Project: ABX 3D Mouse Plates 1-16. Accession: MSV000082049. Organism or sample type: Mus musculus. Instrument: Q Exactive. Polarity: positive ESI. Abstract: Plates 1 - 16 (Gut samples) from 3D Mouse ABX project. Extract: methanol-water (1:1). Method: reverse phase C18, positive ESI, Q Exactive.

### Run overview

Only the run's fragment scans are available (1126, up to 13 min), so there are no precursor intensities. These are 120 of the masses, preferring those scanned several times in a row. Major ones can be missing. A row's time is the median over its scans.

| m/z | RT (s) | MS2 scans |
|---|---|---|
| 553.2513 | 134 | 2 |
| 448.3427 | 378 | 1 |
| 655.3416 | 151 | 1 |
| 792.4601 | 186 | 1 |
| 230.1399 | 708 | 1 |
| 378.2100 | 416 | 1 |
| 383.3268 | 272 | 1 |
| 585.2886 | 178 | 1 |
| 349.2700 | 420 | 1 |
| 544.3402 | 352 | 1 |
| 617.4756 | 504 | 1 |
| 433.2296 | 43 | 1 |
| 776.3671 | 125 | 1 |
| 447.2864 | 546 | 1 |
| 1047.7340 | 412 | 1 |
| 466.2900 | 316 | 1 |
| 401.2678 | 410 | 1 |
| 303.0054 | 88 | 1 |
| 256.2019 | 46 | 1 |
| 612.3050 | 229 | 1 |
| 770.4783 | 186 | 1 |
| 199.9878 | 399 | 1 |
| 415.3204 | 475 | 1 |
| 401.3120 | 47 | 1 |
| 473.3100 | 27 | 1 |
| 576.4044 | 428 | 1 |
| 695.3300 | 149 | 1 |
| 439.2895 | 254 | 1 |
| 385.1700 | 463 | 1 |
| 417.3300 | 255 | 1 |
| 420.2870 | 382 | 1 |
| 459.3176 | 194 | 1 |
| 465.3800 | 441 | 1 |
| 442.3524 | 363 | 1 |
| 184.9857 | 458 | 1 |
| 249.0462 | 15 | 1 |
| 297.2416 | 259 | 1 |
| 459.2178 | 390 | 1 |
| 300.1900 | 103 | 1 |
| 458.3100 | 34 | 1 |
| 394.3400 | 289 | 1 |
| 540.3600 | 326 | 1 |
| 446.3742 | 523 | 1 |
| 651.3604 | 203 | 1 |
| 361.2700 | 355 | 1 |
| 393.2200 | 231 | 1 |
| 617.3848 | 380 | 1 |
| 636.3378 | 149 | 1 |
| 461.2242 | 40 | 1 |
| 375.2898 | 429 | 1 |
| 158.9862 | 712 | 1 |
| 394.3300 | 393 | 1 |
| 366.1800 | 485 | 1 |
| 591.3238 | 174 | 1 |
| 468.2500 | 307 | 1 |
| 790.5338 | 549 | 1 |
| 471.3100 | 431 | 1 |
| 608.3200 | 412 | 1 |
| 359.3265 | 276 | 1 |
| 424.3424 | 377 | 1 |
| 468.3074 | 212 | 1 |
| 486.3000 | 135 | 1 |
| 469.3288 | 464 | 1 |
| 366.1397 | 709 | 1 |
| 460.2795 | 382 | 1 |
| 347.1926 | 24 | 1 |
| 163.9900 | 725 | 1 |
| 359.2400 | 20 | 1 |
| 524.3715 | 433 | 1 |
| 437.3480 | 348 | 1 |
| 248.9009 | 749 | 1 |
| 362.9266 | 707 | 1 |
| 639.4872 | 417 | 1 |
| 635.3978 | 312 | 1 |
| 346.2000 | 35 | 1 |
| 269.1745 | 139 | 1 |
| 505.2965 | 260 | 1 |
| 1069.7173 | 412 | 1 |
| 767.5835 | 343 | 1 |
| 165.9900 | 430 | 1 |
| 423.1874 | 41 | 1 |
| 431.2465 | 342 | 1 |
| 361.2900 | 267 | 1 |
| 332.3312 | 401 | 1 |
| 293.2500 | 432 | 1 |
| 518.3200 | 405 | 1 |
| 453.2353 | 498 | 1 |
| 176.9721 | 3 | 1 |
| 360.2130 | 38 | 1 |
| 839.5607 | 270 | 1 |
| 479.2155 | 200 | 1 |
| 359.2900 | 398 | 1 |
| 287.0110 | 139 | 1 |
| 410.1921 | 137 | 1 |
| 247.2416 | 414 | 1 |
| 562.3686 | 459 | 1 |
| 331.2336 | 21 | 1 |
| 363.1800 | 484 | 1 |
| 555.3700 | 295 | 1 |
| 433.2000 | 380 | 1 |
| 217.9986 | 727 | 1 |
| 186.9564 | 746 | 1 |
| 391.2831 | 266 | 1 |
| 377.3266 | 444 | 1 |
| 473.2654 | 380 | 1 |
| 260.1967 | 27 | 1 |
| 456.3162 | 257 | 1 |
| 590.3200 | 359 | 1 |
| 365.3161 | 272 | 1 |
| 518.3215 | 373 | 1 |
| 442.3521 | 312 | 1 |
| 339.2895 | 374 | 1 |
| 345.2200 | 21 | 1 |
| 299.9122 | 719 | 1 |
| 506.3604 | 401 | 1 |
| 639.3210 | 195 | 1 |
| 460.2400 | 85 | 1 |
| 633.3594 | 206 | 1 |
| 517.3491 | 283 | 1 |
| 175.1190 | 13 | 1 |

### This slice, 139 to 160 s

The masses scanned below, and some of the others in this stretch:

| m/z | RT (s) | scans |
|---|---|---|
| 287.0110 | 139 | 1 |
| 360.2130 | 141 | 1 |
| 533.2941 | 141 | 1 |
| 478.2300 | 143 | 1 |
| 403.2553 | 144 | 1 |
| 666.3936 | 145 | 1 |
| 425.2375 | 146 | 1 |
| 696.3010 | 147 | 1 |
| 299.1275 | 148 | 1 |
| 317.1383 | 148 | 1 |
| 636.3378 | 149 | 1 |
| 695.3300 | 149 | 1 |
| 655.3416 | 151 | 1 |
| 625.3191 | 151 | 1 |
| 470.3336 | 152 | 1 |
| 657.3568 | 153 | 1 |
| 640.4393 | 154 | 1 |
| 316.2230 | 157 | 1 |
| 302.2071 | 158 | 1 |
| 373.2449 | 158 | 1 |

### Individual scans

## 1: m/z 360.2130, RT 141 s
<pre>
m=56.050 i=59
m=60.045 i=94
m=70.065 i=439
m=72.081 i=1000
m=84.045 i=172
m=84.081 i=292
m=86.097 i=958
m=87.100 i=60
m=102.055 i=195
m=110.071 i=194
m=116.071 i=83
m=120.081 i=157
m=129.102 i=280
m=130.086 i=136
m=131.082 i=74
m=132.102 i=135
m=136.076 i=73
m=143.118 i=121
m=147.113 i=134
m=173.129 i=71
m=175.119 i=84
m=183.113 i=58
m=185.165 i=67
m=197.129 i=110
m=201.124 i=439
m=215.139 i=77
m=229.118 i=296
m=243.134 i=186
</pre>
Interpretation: Likely formula C16H29N3O6 ([M+H]+, ion C16H30N3O6+).
Peak assignments:
243.134: C11H19N2O4+ loss of C5H11NO2
229.118: C10H17N2O4+ loss of C6H13NO2
215.139: C10H19N2O3+ loss of C6H11NO3
201.124: C9H17N2O3+ loss of C7H13NO3
197.129: C10H17N2O2+ loss of C6H13NO4
185.165: C10H21N2O+ loss of C6H9NO5
183.113: C9H15N2O2+ loss of C7H15NO4
173.129: C8H17N2O2+ loss of C8H13NO4
147.113: C6H15N2O2+
143.118: C7H15N2O+
136.076: C8H10NO+
132.102: C6H14NO2+
131.082: C5H11N2O2+
130.086: C6H12NO2+
129.102: C6H13N2O+
120.081: C8H10N+
116.071: C5H10NO2+
110.071: C5H8N3+
102.055: C4H8NO2+
86.097: C5H12N+
84.081: C5H10N+
84.045: C4H6NO+
72.081: C4H10N+
70.065: C4H8N+
60.045: C2H6NO+
56.050: C3H6N+
Candidates for C16H29N3O6 [M+H]+, with the chance of each:
0.11 Ile-Asp-Ile, CCC(C)C(N)C(=O)NC(CC(=O)O)C(=O)NC(C(=O)O)C(C)CC
0.08 Leu-Asp-Leu, CC(C)CC(N)C(=O)NC(CC(=O)O)C(=O)NC(CC(C)C)C(=O)O
0.07 Leu-Asp-Ile, CCC(C)C(NC(=O)C(CC(=O)O)NC(=O)C(N)CC(C)C)C(=O)O
0.06 Ile-Asp-Leu, CCC(C)C(N)C(=O)NC(CC(=O)O)C(=O)NC(CC(C)C)C(=O)O
0.68 none of these

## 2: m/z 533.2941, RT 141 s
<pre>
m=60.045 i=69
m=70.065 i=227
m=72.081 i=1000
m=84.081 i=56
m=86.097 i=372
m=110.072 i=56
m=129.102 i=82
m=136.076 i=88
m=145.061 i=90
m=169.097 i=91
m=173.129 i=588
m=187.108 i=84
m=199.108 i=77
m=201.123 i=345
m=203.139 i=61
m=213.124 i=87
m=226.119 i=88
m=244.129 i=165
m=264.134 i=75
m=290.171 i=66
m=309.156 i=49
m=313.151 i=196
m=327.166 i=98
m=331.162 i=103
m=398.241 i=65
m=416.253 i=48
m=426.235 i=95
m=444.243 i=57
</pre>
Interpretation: Tentative composition C22H41N6O9+.
Peak assignments:
426.235: C19H32N5O6+ loss of C3H9NO3
331.162: C13H23N4O6+
290.171: C12H24N3O5+
264.134: C13H18N3O3+
244.129: C10H18N3O4+
226.119: C10H16N3O3+
213.124: C10H17N2O3+
203.139: C9H19N2O3+
201.123: C9H17N2O3+
199.108: C9H15N2O3+
187.108: C8H15N2O3+
173.129: C8H17N2O2+
169.097: C8H13N2O2+
145.061: C5H9N2O3+
136.076: C8H10NO+
129.102: C6H13N2O+
110.072: C5H8N3+
86.097: C5H12N+
84.081: C5H10N+
72.081: C4H10N+
70.065: C4H8N+
60.045: C2H6NO+

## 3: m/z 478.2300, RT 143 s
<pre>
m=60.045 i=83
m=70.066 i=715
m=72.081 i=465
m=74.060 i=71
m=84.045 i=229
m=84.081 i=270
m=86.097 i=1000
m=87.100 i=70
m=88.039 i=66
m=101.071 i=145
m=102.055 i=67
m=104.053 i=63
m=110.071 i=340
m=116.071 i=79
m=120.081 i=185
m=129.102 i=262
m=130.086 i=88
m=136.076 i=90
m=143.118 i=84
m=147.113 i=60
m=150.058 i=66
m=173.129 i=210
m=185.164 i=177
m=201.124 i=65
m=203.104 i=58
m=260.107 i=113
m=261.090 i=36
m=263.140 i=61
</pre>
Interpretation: Tentative composition C22H32N5O7+. Another ion of the same compound would help confirm this.
Peak assignments:
263.140: C14H19N2O3+
260.107: C18H14NO+
203.104: C8H15N2O4+
201.124: C9H17N2O3+
185.164: C10H21N2O+
173.129: C8H17N2O2+
147.113: C6H15N2O2+
143.118: C7H15N2O+
136.076: C8H10NO+
130.086: C6H12NO2+
129.102: C6H13N2O+
120.081: C8H10N+
116.071: C5H10NO2+
110.071: C5H8N3+
102.055: C4H8NO2+
101.071: C4H9N2O+
88.039: C3H6NO2+
86.097: C5H12N+
84.081: C5H10N+
84.045: C4H6NO+
74.060: C3H8NO+
72.081: C4H10N+
70.066: C4H8N+
60.045: C2H6NO+

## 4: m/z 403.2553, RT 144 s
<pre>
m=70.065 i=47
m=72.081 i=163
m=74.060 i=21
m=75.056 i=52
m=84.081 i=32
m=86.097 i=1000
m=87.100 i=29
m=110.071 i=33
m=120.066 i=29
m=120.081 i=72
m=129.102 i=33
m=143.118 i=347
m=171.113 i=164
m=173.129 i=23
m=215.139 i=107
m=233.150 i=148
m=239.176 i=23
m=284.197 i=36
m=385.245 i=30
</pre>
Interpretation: Likely formula C18H34N4O6 ([M+H]+, ion C18H35N4O6+). Likely class: Polypeptides.
Peak assignments:
233.150: C10H21N2O4+ loss of C8H14N2O2
215.139: C10H19N2O3+ loss of C8H16N2O3
171.113: C8H15N2O2+
143.118: C7H15N2O+
120.081: C8H10N+
86.097: C5H12N+
75.056: C2H7N2O+
72.081: C4H10N+
70.065: C4H8N+

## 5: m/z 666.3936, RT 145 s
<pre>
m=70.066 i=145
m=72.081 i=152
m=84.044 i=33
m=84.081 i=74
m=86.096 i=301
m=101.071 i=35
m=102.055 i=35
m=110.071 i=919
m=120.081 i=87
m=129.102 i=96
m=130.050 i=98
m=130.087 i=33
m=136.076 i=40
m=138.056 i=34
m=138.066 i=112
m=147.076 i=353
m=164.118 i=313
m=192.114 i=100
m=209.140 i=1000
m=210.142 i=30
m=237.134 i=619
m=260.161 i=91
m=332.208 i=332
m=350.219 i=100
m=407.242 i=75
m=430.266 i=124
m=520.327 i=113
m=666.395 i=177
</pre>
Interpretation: Likely formula C30H51N9O8 ([M+H]+, ion C30H52N9O8+).
Peak assignments:
666.395: C30H52N9O8+ (precursor)
350.219: C17H28N5O3+
209.140: C10H17N4O+
192.114: C10H14N3O+
164.118: C9H14N3+
147.076: C5H11N2O3+
138.066: C6H8N3O+
136.076: C8H10NO+
130.050: C5H8NO3+
129.102: C6H13N2O+
120.081: C8H10N+
110.071: C5H8N3+
86.096: C5H12N+
84.081: C5H10N+
72.081: C4H10N+
70.066: C4H8N+

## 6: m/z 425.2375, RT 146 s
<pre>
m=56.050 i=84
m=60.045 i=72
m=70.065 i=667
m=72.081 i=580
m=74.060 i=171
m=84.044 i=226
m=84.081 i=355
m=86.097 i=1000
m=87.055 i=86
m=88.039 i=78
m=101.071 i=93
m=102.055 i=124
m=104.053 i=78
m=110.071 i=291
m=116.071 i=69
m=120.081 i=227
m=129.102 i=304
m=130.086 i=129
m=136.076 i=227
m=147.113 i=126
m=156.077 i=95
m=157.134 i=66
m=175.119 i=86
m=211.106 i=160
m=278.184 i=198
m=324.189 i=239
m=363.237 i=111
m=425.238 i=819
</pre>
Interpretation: Comes out with scan 4, and the two masses fit one molecule, C18H34N4O6, as [M+H]+ there and [M+Na]+ here. The ion is then C18H34N4NaO6+.
Peak assignments:
425.238: C18H34N4NaO6+ (precursor)
363.237: C17H32N4NaO3+ loss of CH2O3
324.189: C14H27N3NaO4+ loss of C4H7NO2
278.184: C13H25N3NaO2+ loss of C5H9NO4
211.106: C8H16N2NaO3+
175.119: C6H15N4O2+
157.134: C8H17N2O+
156.077: C6H10N3O2+
147.113: C6H15N2O2+
136.076: C8H10NO+
130.086: C6H12NO2+
129.102: C6H13N2O+
120.081: C8H10N+
116.071: C5H10NO2+
110.071: C5H8N3+
102.055: C4H8NO2+
101.071: C4H9N2O+
88.039: C3H6NO2+
87.055: C3H7N2O+
86.097: C5H12N+
84.081: C5H10N+
84.044: C4H6NO+
74.060: C3H8NO+
72.081: C4H10N+
70.065: C4H8N+
60.045: C2H6NO+
56.050: C3H6N+

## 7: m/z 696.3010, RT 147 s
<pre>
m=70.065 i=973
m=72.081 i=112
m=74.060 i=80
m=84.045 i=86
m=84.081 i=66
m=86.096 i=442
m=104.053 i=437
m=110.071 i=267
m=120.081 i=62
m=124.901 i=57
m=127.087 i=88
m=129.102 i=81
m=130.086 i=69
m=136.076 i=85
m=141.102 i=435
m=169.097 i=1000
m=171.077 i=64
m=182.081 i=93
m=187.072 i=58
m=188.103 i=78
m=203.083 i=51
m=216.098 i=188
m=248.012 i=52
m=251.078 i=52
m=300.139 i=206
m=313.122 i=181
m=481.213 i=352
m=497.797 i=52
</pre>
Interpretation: Likely formula C30H45N7O10S ([M+H]+, ion C30H46N7O10S+).
Peak assignments:
251.078: C10H11N4O4+
216.098: C8H14N3O4+
188.103: C7H14N3O3+
187.072: C7H11N2O4+
171.077: C7H11N2O3+
169.097: C8H13N2O2+
141.102: C7H13N2O+
136.076: C8H10NO+
130.086: C6H12NO2+
129.102: C6H13N2O+
127.087: C6H11N2O+
120.081: C8H10N+
110.071: C5H8N3+
104.053: C4H10NS+
86.096: C5H12N+
84.081: C5H10N+
84.045: C4H6NO+
74.060: C3H8NO+
72.081: C4H10N+
70.065: C4H8N+

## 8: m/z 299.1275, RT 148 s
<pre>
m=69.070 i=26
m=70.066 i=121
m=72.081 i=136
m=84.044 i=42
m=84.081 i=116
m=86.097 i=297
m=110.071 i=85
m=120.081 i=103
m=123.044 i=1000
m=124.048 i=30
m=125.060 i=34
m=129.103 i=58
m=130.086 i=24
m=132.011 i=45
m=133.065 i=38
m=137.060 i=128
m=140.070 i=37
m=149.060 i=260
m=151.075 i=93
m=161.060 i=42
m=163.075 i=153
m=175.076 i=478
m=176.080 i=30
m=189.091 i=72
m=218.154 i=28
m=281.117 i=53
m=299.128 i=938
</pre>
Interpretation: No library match. Formula candidates: C13H20ClN4O2+, score 0.10. Small ions: 129.103 C6H13N2O+, 123.044 C7H7O2+, 120.081 C8H10N+, 110.071 C5H8N3+, 86.097 C5H12N+, 84.081 C5H10N+, 72.081 C4H10N+, 70.066 C4H8N+.

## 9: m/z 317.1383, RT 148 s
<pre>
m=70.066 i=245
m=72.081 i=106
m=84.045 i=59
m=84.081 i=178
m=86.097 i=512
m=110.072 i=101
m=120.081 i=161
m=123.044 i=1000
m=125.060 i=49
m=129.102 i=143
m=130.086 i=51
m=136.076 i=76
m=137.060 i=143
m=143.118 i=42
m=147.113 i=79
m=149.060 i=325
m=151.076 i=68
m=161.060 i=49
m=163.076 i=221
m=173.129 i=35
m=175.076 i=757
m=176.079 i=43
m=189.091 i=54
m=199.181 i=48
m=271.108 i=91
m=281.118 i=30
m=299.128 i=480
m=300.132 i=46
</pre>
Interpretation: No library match. No confident formula. Losses from the precursor: H2O to 299.128. Small ions: 147.113 C6H15N2O2+, 136.076 C8H10NO+, 130.086 C6H12NO2+, 129.102 C6H13N2O+, 123.044 C7H7O2+, 120.081 C8H10N+, 86.097 C5H12N+, 84.081 C5H10N+, 84.045 C4H6NO+, 72.081 C4H10N+, 70.066 C4H8N+.

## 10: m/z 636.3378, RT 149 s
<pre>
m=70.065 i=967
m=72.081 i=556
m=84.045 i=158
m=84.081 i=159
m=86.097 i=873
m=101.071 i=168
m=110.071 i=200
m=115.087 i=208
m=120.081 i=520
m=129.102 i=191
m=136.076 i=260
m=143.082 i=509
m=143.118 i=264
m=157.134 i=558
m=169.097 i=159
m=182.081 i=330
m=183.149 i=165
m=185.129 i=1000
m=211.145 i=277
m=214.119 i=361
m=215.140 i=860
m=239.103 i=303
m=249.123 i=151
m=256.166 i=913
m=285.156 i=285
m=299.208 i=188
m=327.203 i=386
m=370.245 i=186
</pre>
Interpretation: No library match. No confident formula. Small ions: 169.097 C8H13N2O2+, 157.134 C8H17N2O+, 143.118 C7H15N2O+, 143.082 C6H11N2O2+, 136.076 C8H10NO+, 129.102 C6H13N2O+, 120.081 C8H10N+, 115.087 C5H11N2O+, 110.071 C5H8N3+, 101.071 C4H9N2O+, 86.097 C5H12N+, 84.081 C5H10N+, 84.045 C4H6NO+, 72.081 C4H10N+, 70.065 C4H8N+.

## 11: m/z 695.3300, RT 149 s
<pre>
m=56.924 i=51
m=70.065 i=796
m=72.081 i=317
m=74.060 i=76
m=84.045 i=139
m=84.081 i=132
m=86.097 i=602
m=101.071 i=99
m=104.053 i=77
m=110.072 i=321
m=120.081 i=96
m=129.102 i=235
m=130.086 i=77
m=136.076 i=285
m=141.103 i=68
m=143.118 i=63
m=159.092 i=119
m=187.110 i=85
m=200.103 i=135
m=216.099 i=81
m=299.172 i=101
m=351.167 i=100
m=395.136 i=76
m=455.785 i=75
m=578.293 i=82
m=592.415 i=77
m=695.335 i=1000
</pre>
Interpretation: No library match. No confident formula. Small ions: 159.092 C10H11N2+, 141.103 C7H13N2O+, 136.076 C8H10NO+, 130.086 C6H12NO2+, 120.081 C8H10N+, 110.072 C5H8N3+, 101.071 C4H9N2O+, 86.097 C5H12N+, 84.081 C5H10N+, 84.045 C4H6NO+, 74.060 C3H8NO+, 72.081 C4H10N+, 70.065 C4H8N+.

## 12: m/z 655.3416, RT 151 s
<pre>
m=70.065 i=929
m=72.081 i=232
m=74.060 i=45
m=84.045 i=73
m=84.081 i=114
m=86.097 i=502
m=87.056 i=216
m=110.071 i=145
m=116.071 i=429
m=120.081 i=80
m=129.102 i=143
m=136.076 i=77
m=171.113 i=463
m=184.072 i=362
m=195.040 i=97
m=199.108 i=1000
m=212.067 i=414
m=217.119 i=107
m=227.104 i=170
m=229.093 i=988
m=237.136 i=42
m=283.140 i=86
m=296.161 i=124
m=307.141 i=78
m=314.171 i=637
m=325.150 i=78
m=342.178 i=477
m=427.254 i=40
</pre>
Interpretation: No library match. No confident formula. Small ions: 171.113 C8H15N2O2+, 136.076 C8H10NO+, 129.102 C6H13N2O+, 120.081 C8H10N+, 116.071 C5H10NO2+, 110.071 C5H8N3+, 87.056 C3H7N2O+, 86.097 C5H12N+, 84.081 C5H10N+, 84.045 C4H6NO+, 72.081 C4H10N+, 70.065 C4H8N+.

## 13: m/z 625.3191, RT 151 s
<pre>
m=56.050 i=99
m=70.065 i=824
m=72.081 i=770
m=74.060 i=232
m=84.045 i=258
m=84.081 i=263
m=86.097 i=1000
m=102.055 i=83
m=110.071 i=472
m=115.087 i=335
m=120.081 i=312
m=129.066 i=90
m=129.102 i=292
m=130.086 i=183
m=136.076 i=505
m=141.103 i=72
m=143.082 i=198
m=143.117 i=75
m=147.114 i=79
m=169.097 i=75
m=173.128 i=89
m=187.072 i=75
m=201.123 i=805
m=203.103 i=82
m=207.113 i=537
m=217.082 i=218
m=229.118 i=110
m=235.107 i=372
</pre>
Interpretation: Likely formula C28H44N6O10 ([M+H]+, ion C28H45N6O10+).
Peak assignments:
235.107: C10H13N5O2+•
229.118: C10H17N2O4+
217.082: C8H13N2O5+
207.113: C11H15N2O2+
203.103: C8H15N2O4+
201.123: C9H17N2O3+
187.072: C7H11N2O4+
173.128: C8H17N2O2+
169.097: C8H13N2O2+
147.114: C6H15N2O2+
143.117: C7H15N2O+
143.082: C6H11N2O2+
141.103: C7H13N2O+
136.076: C8H10NO+
130.086: C6H12NO2+
129.102: C6H13N2O+
129.066: C5H9N2O2+
120.081: C8H10N+
115.087: C5H11N2O+
110.071: C5H8N3+
102.055: C4H8NO2+
86.097: C5H12N+
84.081: C5H10N+
84.045: C4H6NO+
74.060: C3H8NO+
72.081: C4H10N+
70.065: C4H8N+
56.050: C3H6N+
Candidates for C28H44N6O10 [M+H]+, with the chance of each:
0.19 CC(NC(=O)C(NC(=O)C(NC(=O)C(NC(=O)C(Cc1ccccc1)NC(=O)C(N)CO)C(C)C)C(C)O)C(C)O)C(=O)O (in silico)
0.81 none of these

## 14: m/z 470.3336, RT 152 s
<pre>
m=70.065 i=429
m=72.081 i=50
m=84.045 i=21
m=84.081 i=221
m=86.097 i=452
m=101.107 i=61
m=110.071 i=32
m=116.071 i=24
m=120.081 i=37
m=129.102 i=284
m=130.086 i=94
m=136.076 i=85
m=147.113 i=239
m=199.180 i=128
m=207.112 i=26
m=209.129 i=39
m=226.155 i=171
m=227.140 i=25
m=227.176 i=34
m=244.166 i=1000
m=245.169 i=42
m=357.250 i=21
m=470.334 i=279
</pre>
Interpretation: Ion formula C23H44N5O5+; adduct and structure open. Likely class: Polypeptides.
Peak assignments:
470.334: C23H44N5O5+ (precursor)
244.166: C11H22N3O3+
226.155: C11H20N3O2+
199.180: C11H23N2O+
147.113: C6H15N2O2+
136.076: C8H10NO+
130.086: C6H12NO2+
129.102: C6H13N2O+
101.107: C5H13N2+
86.097: C5H12N+
84.081: C5H10N+
72.081: C4H10N+
70.065: C4H8N+

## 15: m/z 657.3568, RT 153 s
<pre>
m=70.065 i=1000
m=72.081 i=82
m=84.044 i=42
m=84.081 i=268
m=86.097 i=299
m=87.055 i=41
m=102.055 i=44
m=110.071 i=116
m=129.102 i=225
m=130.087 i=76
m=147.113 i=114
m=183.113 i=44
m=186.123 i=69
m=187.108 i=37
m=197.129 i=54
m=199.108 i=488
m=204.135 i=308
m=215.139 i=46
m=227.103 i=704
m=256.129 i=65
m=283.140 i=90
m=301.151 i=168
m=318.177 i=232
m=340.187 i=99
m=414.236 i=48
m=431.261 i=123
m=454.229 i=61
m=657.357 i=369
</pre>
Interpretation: Likely formula C28H48N8O10 ([M+H]+, ion C28H49N8O10+). Likely class: Polypeptides.
Peak assignments:
657.357: C28H49N8O10+ (precursor)
340.187: C16H26N3O5+
318.177: C12H24N5O5+
256.129: C11H18N3O4+
227.103: C10H15N2O4+
215.139: C10H19N2O3+
204.135: C8H18N3O3+
199.108: C9H15N2O3+
197.129: C10H17N2O2+
186.123: C8H16N3O2+
183.113: C9H15N2O2+
147.113: C6H15N2O2+
130.087: C6H12NO2+
129.102: C6H13N2O+
110.071: C5H8N3+
102.055: C4H8NO2+
87.055: C3H7N2O+
86.097: C5H12N+
84.081: C5H10N+
84.044: C4H6NO+
72.081: C4H10N+
70.065: C4H8N+
Candidates for C28H48N8O10 [M+H]+, with the chance of each:
0.05 CCC(C)C(NC(=O)C(CCC(=O)O)NC(=O)C1CCCN1)C(=O)NC(CC(N)=O)C(=O)NCC(=O)NC(CCCCN)C(=O)O (in silico)
0.05 CC(C)CC(NC(=O)C(CCC(=O)O)NC(=O)C1CCCN1)C(=O)NC(CC(N)=O)C(=O)NCC(=O)NC(CCCCN)C(=O)O (in silico)
0.90 none of these

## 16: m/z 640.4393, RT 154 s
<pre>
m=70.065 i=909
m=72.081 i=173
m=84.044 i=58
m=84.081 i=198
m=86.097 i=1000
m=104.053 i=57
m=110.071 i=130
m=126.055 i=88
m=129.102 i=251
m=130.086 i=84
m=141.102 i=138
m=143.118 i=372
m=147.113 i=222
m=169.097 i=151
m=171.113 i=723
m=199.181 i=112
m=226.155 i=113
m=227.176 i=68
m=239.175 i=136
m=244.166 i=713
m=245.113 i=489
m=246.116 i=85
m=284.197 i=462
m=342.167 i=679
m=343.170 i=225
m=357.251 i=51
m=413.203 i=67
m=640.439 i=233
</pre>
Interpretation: Likely formula C31H57N7O7 ([M+H]+, ion C31H58N7O7+).
Peak assignments:
640.439: C31H58N7O7+ (precursor)
413.203: C18H29N4O7+
284.197: C14H26N3O3+
245.113: C10H17N2O5+
244.166: C11H22N3O3+
239.175: C13H23N2O2+
227.176: C12H23N2O2+
226.155: C11H20N3O2+
199.181: C11H23N2O+
171.113: C8H15N2O2+
169.097: C8H13N2O2+
147.113: C6H15N2O2+
143.118: C7H15N2O+
141.102: C7H13N2O+
130.086: C6H12NO2+
129.102: C6H13N2O+
126.055: C6H8NO2+
110.071: C5H8N3+
86.097: C5H12N+
84.081: C5H10N+
84.044: C4H6NO+
72.081: C4H10N+
70.065: C4H8N+

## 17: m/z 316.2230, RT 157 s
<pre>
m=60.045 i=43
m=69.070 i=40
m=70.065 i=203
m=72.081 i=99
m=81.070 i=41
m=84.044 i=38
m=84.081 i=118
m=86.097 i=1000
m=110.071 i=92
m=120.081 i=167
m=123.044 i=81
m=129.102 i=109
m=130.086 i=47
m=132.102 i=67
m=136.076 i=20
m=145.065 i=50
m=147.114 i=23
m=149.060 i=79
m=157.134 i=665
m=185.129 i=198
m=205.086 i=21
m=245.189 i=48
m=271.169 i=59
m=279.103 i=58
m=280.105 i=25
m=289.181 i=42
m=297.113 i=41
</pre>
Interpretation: Tentatively Ala-Leu-Ile, CCC(C)C(NC(=O)C(CC(C)C)NC(=O)C(C)N)C(=O)O or a related isomer (C15H29N3O4, [M+H]+).
Peak assignments:
185.129: C9H17N2O2+ loss of C6H13NO2
157.134: C8H17N2O+ loss of C7H13NO3
149.060: C9H9O2+
145.065: C10H9O+
132.102: C6H14NO2+ loss of C9H16N2O2
130.086: C6H12NO2+ loss of C9H18N2O2
129.102: C6H13N2O+ loss of C9H17NO3
123.044: C7H7O2+
120.081: C8H10N+
110.071: C5H8N3+
86.097: C5H12N+
84.081: C5H10N+
81.070: C6H9+
72.081: C4H10N+
70.065: C4H8N+
69.070: C5H9+
60.045: C2H6NO+

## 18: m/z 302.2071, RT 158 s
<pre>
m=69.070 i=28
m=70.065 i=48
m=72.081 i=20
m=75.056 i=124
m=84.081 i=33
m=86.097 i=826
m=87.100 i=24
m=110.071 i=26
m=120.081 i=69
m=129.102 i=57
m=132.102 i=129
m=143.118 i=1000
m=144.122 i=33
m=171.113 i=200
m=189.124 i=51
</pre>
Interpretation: Likely formula C14H27N3O4 ([M+H]+, ion C14H28N3O4+).
Peak assignments:
189.124: C8H17N2O3+ loss of C6H11NO
171.113: C8H15N2O2+ loss of C6H13NO2
143.118: C7H15N2O+ loss of C7H13NO3
132.102: C6H14NO2+ loss of C8H14N2O2
129.102: C6H13N2O+ loss of C8H15NO3
120.081: C8H10N+
86.097: C5H12N+
75.056: C2H7N2O+
70.065: C4H8N+
Candidates for C14H27N3O4 [M+H]+, with the chance of each:
0.17 Gly-Ile-Ile, CCC(C)C(NC(=O)C(NC(=O)CN)C(C)CC)C(=O)O
0.05 Gly-Leu-Ile, CCC(C)C(NC(=O)C(CC(C)C)NC(=O)CN)C(=O)O
0.04 Gly-Ile-Leu, CCC(C)C(NC(=O)CN)C(=O)NC(CC(C)C)C(=O)O
0.74 none of these

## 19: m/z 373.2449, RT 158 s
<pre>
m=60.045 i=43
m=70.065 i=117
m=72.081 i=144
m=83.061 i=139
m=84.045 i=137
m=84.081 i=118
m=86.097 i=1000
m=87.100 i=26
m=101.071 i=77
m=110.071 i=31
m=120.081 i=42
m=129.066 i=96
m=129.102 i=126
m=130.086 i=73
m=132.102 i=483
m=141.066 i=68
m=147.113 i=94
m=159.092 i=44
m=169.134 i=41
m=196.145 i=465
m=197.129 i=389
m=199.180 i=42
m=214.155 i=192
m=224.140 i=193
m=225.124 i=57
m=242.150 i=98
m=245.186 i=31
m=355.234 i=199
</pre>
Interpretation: Likely formula C17H32N4O5 ([M+H]+, ion C17H33N4O5+).
Peak assignments:
355.234: C17H31N4O4+ loss of H2O
242.150: C11H20N3O3+ loss of C6H13NO2
225.124: C11H17N2O3+ loss of C6H16N2O2
224.140: C11H18N3O2+ loss of C6H15NO3
214.155: C10H20N3O2+ loss of C7H13NO3
199.180: C11H23N2O+ loss of C6H10N2O4
197.129: C10H17N2O2+ loss of C7H16N2O3
196.145: C10H18N3O+ loss of C7H15NO4
169.134: C9H17N2O+
159.092: C10H11N2+
147.113: C6H15N2O2+
141.066: C6H9N2O2+
132.102: C6H14NO2+
130.086: C6H12NO2+
129.102: C6H13N2O+
129.066: C5H9N2O2+
120.081: C8H10N+
101.071: C4H9N2O+
86.097: C5H12N+
84.081: C5H10N+
84.045: C4H6NO+
83.061: C4H7N2+
72.081: C4H10N+
70.065: C4H8N+
60.045: C2H6NO+
Candidates for C17H32N4O5 [M+H]+, with the chance of each:
0.08 Gln-Ile-Leu, CCC(C)C(NC(=O)C(N)CCC(N)=O)C(=O)NC(CC(C)C)C(=O)O
0.05 Gln-Leu-Ile, CCC(C)C(NC(=O)C(CC(C)C)NC(=O)C(N)CCC(N)=O)C(=O)O
0.05 Gln-Leu-Leu, CC(C)CC(NC(=O)C(CC(C)C)NC(=O)C(N)CCC(N)=O)C(=O)O
0.82 none of these

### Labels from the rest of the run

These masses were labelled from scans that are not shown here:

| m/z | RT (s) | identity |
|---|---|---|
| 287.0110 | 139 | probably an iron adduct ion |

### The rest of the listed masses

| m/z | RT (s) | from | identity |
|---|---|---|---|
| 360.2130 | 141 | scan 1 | probably C16H29N3O6 [M+H]+ |
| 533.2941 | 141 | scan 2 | tentatively C22H41N6O9+ |
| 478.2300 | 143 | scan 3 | tentatively C22H32N5O7+ |
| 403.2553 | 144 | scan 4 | probably C18H34N4O6 [M+H]+ |
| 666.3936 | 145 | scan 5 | probably C30H51N9O8 [M+H]+ |
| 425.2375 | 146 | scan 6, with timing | probably [M+Na]+ of the molecule that gives 403.2553 (C18H34N4O6) |
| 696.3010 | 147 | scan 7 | probably C30H45N7O10S [M+H]+ |
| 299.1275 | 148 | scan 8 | no label |
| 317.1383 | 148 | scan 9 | no label |
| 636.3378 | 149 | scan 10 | no label |
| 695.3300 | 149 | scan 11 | no label |
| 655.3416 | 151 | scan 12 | no label |
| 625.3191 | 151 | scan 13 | probably C28H44N6O10 [M+H]+ |
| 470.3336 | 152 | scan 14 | C23H44N5O5+ |
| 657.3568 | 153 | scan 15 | probably C28H48N8O10 [M+H]+ |
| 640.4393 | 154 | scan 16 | probably C31H57N7O7 [M+H]+ |
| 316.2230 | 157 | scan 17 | tentatively Ala-Leu-Ile or an isomer, C15H29N3O4 [M+H]+ |
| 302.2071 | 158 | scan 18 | probably C14H27N3O4 [M+H]+ |
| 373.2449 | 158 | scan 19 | probably C17H32N4O5 [M+H]+ |

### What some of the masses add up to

- At 144 s, 2 masses probably come from one molecule, C18H34N4O6: 403.2553 [M+H]+ and 425.2375 [M+Na]+.